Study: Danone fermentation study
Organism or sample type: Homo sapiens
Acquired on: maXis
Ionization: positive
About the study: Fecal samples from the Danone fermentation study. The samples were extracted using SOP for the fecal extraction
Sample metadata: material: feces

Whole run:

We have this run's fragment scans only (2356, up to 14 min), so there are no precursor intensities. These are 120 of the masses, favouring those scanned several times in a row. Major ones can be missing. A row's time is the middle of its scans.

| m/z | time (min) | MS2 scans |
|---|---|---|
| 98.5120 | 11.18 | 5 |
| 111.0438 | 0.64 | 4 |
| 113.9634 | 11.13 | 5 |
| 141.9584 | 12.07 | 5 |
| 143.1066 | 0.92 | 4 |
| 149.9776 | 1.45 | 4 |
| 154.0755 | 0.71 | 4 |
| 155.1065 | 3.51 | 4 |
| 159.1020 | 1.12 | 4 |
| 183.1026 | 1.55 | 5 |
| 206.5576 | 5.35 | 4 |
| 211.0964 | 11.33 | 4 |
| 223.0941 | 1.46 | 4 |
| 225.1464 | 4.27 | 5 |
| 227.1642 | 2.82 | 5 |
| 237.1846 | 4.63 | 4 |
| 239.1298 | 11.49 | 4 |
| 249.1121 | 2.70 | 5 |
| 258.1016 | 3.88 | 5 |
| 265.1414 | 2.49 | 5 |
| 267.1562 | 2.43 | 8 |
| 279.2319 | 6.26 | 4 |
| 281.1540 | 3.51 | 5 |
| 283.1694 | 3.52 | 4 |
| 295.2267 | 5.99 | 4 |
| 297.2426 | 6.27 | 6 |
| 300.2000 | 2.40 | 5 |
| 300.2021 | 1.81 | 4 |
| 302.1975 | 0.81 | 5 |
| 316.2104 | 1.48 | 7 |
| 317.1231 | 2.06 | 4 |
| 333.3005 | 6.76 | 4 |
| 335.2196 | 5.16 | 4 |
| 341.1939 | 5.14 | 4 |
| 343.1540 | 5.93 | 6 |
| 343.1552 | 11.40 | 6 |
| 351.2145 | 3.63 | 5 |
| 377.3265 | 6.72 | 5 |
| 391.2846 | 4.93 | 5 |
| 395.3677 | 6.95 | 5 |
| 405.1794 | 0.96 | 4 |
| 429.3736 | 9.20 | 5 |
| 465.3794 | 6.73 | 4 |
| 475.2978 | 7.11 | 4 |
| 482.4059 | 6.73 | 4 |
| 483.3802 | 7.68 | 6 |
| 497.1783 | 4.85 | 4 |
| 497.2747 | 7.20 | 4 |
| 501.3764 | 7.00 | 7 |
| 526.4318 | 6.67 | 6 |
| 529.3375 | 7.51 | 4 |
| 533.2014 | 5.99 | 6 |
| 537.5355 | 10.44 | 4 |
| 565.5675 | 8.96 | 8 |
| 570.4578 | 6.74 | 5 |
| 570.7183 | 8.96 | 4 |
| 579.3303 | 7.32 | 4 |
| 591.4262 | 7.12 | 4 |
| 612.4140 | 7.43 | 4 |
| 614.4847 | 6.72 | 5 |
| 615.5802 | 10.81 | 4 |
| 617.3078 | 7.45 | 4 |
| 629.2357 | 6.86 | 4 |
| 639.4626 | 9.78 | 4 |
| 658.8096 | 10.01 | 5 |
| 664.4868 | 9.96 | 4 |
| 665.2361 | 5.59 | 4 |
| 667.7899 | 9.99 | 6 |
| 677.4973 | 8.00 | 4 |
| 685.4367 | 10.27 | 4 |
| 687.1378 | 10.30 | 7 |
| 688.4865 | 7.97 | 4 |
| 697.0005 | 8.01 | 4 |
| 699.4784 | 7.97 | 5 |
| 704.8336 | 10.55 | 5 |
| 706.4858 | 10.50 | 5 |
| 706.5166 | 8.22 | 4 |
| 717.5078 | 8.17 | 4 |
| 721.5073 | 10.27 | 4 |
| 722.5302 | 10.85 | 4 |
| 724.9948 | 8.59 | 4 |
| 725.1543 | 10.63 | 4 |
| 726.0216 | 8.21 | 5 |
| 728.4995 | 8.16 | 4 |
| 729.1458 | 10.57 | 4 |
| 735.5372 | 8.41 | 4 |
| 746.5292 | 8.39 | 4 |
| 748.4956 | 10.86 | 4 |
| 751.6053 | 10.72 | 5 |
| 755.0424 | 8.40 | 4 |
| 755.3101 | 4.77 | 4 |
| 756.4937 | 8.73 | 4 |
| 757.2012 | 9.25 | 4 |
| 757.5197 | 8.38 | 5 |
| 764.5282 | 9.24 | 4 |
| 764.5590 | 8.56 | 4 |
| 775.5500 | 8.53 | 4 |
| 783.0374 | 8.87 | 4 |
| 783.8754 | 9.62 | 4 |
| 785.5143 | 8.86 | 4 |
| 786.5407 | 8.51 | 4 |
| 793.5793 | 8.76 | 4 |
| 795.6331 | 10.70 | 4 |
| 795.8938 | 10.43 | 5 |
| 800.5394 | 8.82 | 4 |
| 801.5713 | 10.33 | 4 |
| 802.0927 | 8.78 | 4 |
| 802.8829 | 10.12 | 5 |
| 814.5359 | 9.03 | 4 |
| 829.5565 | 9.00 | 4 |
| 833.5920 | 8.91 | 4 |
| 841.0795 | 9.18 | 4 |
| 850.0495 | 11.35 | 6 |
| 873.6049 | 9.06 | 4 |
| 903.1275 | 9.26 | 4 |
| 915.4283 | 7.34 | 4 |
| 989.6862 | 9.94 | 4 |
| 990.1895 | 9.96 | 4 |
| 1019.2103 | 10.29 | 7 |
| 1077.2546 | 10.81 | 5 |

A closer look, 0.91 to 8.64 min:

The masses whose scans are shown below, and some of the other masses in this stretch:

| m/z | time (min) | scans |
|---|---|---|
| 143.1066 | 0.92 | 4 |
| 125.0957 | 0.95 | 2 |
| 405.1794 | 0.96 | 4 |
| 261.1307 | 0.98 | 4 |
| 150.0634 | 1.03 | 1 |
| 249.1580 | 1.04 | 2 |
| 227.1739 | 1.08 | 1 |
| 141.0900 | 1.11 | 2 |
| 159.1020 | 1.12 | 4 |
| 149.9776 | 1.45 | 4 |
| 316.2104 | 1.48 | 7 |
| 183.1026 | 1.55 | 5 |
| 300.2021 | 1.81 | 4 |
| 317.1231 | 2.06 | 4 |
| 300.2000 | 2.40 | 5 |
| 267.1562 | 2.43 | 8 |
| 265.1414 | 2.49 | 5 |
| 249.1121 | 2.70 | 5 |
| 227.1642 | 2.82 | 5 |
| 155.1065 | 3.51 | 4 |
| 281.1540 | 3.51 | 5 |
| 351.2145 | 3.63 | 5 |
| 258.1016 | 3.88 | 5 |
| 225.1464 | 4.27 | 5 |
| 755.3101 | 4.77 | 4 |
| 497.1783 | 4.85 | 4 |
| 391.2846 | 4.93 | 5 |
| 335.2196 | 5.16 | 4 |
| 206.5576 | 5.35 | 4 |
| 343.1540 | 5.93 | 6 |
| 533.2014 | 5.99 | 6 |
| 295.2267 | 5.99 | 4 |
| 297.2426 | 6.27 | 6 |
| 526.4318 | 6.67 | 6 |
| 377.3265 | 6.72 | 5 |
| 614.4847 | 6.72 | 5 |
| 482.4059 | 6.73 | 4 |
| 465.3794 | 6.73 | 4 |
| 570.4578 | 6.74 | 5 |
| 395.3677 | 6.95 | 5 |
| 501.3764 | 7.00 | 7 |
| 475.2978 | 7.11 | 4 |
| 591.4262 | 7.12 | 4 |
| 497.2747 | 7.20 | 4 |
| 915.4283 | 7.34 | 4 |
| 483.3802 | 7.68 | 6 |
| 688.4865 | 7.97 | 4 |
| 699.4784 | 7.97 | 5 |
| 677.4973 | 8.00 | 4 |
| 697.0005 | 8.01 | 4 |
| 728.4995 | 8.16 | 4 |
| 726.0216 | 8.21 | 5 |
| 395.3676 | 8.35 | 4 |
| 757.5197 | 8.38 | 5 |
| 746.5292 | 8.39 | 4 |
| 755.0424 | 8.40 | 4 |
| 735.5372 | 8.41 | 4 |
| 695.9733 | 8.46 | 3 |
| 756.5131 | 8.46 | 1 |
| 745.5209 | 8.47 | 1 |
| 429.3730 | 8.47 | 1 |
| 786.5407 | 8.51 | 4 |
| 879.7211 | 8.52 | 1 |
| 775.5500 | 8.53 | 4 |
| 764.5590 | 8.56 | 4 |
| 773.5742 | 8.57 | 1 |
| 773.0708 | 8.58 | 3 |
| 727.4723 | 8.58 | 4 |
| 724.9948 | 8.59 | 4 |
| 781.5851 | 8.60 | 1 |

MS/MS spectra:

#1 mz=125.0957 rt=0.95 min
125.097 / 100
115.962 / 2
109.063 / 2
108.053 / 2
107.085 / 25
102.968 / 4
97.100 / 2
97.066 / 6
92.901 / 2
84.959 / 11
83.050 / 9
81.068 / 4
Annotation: Likely formula C8H12O ([M+H]+, ion C8H13O+). A better scan would help confirm this. (p = 0.73).
Annotated peaks:
- 125.097 C8H13O+ precursor
- 107.085 C8H11+
- 83.050 C5H7O+
Ranked candidates for C8H12O [M+H]+:
- 2,3-Dimethyl-2-cyclohexen-1-one, CC1=C(C)C(=O)CCC1 0.04
- 3,4-dimethylcyclohex-2-en-1-one, CC1=CC(=O)CCC1C 0.03
- 1-Acetyl-1-cyclohexene, CC(=O)C1=CCCCC1 0.03
- something else 0.90

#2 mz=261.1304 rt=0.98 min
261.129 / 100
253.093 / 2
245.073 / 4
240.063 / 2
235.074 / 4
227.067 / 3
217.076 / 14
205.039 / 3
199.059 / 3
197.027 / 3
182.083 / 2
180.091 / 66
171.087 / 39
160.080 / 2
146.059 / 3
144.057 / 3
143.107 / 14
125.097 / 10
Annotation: Fragments with one fitting formula: 171.087 C6H11N4O2+, 125.097 C8H13O+.

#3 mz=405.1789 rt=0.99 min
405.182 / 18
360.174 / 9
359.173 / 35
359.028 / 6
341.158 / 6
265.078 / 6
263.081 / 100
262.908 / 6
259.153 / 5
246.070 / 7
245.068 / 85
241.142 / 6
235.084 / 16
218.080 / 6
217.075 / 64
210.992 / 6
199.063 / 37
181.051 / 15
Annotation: Tentative composition C24H25N2O4+. A better scan would help confirm this. (p = 0.72).
Annotated peaks:
- 405.182 C24H25N2O4+ precursor
- 263.081 C16H11N2O2+
- 245.068 C13H11NO4+•
- 235.084 C12H13NO4+•
- 217.075 C15H9N2+
- 199.063 C12H9NO2+•

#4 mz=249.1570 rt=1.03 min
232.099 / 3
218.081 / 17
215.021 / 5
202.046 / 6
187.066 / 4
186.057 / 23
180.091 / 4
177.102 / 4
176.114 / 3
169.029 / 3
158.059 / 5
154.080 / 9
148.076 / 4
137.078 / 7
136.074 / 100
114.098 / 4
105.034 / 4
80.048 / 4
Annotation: Tentative composition C12H22N2NaO2+. This ion alone may not settle the call. (p = 0.81).
Annotated peaks:
- 136.074 C6H11NNaO+
- 80.048 C3H7NNa+

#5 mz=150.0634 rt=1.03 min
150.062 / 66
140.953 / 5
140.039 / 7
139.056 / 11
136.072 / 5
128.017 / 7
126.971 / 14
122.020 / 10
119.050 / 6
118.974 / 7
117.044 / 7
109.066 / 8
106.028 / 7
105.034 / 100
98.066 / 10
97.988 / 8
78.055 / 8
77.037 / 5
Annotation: Fragments with one fitting formula: 78.055 C2H8NO2+.

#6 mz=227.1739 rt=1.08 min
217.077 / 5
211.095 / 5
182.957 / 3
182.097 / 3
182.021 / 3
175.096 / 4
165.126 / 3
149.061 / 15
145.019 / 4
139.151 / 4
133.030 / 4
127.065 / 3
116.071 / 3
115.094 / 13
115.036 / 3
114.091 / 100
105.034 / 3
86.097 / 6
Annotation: Tentative composition C12H23N2O2+. (p = 0.82).
Annotated peaks:
- 114.091 C6H12NO+
- 86.097 C5H12N+

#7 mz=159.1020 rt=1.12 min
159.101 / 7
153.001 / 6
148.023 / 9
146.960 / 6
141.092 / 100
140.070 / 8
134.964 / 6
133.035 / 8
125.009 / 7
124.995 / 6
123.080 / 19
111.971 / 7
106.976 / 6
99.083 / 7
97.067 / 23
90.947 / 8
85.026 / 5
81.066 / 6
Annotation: Likely formula C8H14O3 ([M+H]+, ion C8H15O3+). A better scan would help confirm this. (p = 0.92).
Annotated peaks:
- 159.101 C8H15O3+ precursor
- 141.092 C8H13O2+
- 123.080 C8H11O+

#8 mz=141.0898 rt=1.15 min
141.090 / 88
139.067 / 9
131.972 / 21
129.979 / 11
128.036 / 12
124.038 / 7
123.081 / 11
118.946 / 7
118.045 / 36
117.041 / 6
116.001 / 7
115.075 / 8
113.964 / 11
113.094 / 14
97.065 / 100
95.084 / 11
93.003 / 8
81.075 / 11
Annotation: Mass differences fit CO to 113.094, CH2O2 to 95.084. Fragments with one fitting formula: 97.065 C6H9O+.

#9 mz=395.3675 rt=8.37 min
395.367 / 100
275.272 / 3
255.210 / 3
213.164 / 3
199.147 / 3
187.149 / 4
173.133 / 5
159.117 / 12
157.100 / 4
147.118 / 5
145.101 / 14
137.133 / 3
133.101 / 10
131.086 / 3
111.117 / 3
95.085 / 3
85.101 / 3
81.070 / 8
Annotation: Tentative composition C29H47+. (p = 0.88).
Annotated peaks:
- 395.367 C29H47+ precursor
- 275.272 C20H35+
- 255.210 C19H27+
- 213.164 C16H21+
- 199.147 C15H19+
- 173.133 C13H17+
- 159.117 C12H15+
- 157.100 C12H13+
- 147.118 C11H15+
- 145.101 C11H13+
- 137.133 C10H17+
- 133.101 C10H13+
- 131.086 C10H11+
- 111.117 C8H15+
- 95.085 C7H11+
- 85.101 C6H13+
- 81.070 C6H9+
Ranked candidates:
- Ikshusterol, CCC(CCC(C)C1CCC2C3C(O)C=C4CC(O)CCC4(C)C3CCC12C)C(C)C as [M+H-2H2O]+ 0.19
- Stigmast-4-ene-3,6-diol, CCC(CCC(C)C1CCC2C3CC(O)C4=CC(O)CCC4(C)C3CCC12C)C(C)C as [M+H-2H2O]+ 0.04
- CCC(CCC(C)C1CCC2C3C=CC4=CC=CCC4(C)C3CCC12C)C(C)C as [M+H]+ 0.04
- something else 0.73

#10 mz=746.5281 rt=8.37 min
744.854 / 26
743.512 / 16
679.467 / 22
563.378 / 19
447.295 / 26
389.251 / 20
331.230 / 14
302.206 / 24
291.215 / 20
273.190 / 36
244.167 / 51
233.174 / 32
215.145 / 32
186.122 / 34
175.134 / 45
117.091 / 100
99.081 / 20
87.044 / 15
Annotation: Fragments with one fitting formula: 99.081 C6H11O+, 87.044 C4H7O2+.

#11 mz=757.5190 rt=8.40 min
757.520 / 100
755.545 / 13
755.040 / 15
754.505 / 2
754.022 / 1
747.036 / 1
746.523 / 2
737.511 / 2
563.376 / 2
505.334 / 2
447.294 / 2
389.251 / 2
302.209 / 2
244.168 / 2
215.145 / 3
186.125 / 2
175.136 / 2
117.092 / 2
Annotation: Tentative composition C41H75NO9P+. The selected precursor is its M+1 isotope peak.

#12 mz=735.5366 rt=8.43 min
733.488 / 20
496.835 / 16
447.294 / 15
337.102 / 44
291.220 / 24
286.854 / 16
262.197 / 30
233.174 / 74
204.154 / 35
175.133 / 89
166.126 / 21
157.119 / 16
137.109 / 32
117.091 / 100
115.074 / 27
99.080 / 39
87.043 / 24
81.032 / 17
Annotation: Fragments with one fitting formula: 117.091 C6H13O2+, 87.043 C4H7O2+.

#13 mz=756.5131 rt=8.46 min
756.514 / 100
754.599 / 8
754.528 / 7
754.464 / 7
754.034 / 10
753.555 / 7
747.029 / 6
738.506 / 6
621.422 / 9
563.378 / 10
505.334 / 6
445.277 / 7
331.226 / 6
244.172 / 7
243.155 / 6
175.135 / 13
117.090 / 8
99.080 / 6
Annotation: Tentative composition C41H75NO9P+. A better scan would help confirm this.

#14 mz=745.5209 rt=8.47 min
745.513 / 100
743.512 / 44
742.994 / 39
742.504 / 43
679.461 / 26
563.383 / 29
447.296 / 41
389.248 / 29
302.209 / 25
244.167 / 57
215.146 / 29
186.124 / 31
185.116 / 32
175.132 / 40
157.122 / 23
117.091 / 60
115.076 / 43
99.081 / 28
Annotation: Fragments with one fitting formula: 115.076 C6H11O2+, 99.081 C6H11O+.

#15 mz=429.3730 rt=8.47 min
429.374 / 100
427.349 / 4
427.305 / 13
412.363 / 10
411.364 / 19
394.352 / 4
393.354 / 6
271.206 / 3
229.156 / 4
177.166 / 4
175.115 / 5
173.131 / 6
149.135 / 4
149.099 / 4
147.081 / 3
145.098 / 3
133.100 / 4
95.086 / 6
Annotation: Composition C29H49O2+; not identified further.

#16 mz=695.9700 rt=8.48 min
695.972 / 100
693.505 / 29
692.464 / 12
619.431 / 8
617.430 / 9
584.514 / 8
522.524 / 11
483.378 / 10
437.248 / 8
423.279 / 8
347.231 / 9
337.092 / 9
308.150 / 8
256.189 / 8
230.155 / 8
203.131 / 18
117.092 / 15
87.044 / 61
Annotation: Fragments with one fitting formula: 87.044 C4H7O2+.

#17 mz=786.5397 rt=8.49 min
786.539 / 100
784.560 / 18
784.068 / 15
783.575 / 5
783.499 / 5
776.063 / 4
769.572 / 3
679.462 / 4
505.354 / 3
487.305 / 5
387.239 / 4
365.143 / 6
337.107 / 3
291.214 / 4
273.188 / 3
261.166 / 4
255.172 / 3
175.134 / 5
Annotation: Tentative composition C46H77NO7P+. A better scan would help confirm this.

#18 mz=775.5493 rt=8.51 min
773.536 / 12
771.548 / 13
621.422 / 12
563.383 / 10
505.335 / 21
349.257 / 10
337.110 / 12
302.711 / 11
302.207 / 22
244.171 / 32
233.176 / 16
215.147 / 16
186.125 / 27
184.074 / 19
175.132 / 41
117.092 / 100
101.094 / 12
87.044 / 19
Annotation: Fragments with one fitting formula: 117.092 C6H13O2+, 87.044 C4H7O2+.

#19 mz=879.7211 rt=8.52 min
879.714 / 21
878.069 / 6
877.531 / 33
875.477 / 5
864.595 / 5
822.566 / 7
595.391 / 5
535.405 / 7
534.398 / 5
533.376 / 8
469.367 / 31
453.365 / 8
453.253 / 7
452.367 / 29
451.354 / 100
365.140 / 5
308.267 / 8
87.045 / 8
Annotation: Tentative composition C58H96NaO4+. A better scan would help confirm this. (p = 0.87).
Annotated peaks:
- 879.714 C58H96NaO4+ precursor
- 452.367 C31H48O2+•
- 451.354 C29H48NaO2+

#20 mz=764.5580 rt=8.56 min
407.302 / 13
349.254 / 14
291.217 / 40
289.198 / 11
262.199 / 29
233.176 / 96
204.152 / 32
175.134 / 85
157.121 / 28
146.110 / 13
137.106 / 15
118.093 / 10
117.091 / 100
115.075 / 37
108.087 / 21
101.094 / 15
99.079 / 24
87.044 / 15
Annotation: A weak lead: PC 36:4, C44H80NO8P, [M+H-H2O]+. A better scan would help confirm this. (p = 0.68).
Annotated peaks:
- 349.254 C25H33O+
- 233.176 C12H25O4+
- 175.134 C9H19O3+
- 117.091 C6H13O2+
- 115.075 C6H11O2+
- 87.044 C4H7O2+

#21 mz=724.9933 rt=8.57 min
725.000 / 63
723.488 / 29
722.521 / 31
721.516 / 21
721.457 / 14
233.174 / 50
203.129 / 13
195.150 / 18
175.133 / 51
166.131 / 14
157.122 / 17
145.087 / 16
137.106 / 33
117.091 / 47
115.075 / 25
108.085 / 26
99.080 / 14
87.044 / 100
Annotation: Fragments with one fitting formula: 157.122 C9H17O2+, 145.087 C7H13O3+, 137.106 C8H13N2+, 87.044 C4H7O2+.

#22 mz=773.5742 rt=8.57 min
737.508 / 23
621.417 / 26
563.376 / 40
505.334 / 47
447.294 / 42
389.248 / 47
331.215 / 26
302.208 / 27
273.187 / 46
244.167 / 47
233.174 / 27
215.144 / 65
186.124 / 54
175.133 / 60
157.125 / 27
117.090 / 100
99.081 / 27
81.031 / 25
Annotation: Fragments with one fitting formula: 99.081 C6H11O+.

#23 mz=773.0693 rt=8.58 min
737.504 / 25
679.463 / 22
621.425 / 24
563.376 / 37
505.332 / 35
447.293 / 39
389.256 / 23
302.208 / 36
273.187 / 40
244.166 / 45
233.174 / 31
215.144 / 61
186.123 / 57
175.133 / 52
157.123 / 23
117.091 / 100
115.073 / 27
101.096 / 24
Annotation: Fragments with one fitting formula: 157.123 C9H17O2+.

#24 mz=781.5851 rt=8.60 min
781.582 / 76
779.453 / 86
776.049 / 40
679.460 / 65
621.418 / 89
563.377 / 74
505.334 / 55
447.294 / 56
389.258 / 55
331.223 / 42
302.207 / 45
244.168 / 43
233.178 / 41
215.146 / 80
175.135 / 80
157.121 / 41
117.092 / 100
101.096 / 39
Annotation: Tentative composition C44H82N2O7P+. This ion alone may not settle the call.

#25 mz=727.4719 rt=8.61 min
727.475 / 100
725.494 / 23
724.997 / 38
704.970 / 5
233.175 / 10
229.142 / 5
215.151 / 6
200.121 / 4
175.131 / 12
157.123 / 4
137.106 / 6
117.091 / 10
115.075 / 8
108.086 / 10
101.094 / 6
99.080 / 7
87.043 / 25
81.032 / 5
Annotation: Fragments with one fitting formula: 157.123 C9H17O2+, 117.091 C6H13O2+, 87.043 C4H7O2+.

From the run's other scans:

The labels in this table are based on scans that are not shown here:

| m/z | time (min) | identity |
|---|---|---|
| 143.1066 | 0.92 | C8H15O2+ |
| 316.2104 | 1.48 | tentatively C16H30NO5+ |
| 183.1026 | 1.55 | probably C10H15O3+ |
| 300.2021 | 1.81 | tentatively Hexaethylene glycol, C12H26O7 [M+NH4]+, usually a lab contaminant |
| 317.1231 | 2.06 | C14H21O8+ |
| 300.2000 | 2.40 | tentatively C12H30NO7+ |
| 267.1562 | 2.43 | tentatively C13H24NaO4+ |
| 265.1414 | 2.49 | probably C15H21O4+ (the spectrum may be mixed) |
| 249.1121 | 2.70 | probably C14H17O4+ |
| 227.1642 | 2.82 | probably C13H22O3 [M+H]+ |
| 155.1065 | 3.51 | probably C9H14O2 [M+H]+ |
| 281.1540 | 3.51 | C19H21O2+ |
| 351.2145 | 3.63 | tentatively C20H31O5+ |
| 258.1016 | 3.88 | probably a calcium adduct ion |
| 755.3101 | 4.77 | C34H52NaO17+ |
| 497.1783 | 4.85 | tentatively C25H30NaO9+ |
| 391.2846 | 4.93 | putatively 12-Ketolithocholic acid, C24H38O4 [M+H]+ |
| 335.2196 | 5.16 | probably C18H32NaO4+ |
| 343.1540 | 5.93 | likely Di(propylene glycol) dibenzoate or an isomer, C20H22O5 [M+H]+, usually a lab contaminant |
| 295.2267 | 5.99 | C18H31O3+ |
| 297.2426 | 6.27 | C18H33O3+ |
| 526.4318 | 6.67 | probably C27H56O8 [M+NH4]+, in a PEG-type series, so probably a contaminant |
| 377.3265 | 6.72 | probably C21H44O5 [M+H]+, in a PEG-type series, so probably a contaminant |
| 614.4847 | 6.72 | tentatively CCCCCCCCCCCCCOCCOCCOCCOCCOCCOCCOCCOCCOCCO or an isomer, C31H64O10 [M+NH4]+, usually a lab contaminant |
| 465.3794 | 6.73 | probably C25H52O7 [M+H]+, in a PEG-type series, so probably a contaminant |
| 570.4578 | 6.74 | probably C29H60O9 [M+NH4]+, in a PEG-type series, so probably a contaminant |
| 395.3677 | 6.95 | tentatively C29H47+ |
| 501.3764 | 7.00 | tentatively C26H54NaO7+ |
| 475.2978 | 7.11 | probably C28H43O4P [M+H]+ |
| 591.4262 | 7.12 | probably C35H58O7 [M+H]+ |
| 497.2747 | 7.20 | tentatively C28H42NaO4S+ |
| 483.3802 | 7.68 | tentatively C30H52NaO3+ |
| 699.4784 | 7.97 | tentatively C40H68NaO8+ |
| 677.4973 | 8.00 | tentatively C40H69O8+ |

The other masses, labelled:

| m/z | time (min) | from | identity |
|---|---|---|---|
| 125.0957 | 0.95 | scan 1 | probably C8H12O [M+H]+ |
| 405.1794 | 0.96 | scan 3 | tentatively C24H25N2O4+ |
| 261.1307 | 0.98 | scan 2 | unknown |
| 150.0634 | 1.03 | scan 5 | unknown |
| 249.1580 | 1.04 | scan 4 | tentatively C12H22N2NaO2+ |
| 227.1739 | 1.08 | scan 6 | tentatively C12H23N2O2+ |
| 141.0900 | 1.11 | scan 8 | unknown |
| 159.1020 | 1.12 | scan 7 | probably C8H14O3 [M+H]+ |
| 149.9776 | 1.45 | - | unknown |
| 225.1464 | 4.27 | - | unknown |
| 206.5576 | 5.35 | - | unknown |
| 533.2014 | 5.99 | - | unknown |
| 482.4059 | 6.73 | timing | probably [M+NH4]+ of the molecule that gives 465.3794 (C25H52O7), in a PEG-type series, so probably a contaminant |
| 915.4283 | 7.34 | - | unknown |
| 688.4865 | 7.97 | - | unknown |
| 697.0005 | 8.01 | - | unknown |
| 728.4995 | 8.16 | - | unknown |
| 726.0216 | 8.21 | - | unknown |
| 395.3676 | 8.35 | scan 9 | tentatively C29H47+ |
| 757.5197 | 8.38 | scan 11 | perhaps an isotope peak of C41H75NO9P+ |
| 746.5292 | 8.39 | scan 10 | unknown |
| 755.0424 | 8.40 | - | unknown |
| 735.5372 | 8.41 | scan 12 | unknown |
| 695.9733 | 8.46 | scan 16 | unknown |
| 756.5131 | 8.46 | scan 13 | tentatively C41H75NO9P+ |
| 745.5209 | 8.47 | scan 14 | unknown |
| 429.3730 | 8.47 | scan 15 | probably C29H49O2+ |
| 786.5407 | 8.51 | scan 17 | tentatively C46H77NO7P+ |
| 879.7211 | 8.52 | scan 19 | tentatively C58H96NaO4+ |
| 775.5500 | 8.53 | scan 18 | unknown |
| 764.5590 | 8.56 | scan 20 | tentatively PC 36:4, C44H80NO8P [M+H-H2O]+ |
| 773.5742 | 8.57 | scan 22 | unknown |
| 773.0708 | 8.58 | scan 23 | unknown |
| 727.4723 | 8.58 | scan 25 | unknown |
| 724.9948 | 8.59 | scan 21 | unknown |
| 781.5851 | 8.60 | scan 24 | tentatively C44H82N2O7P+ |

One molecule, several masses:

- At 6.73 min, 2 masses probably come from one molecule, C25H52O7, in a PEG-type series, so probably a contaminant: 465.3794 [M+H]+ and 482.4059 [M+NH4]+.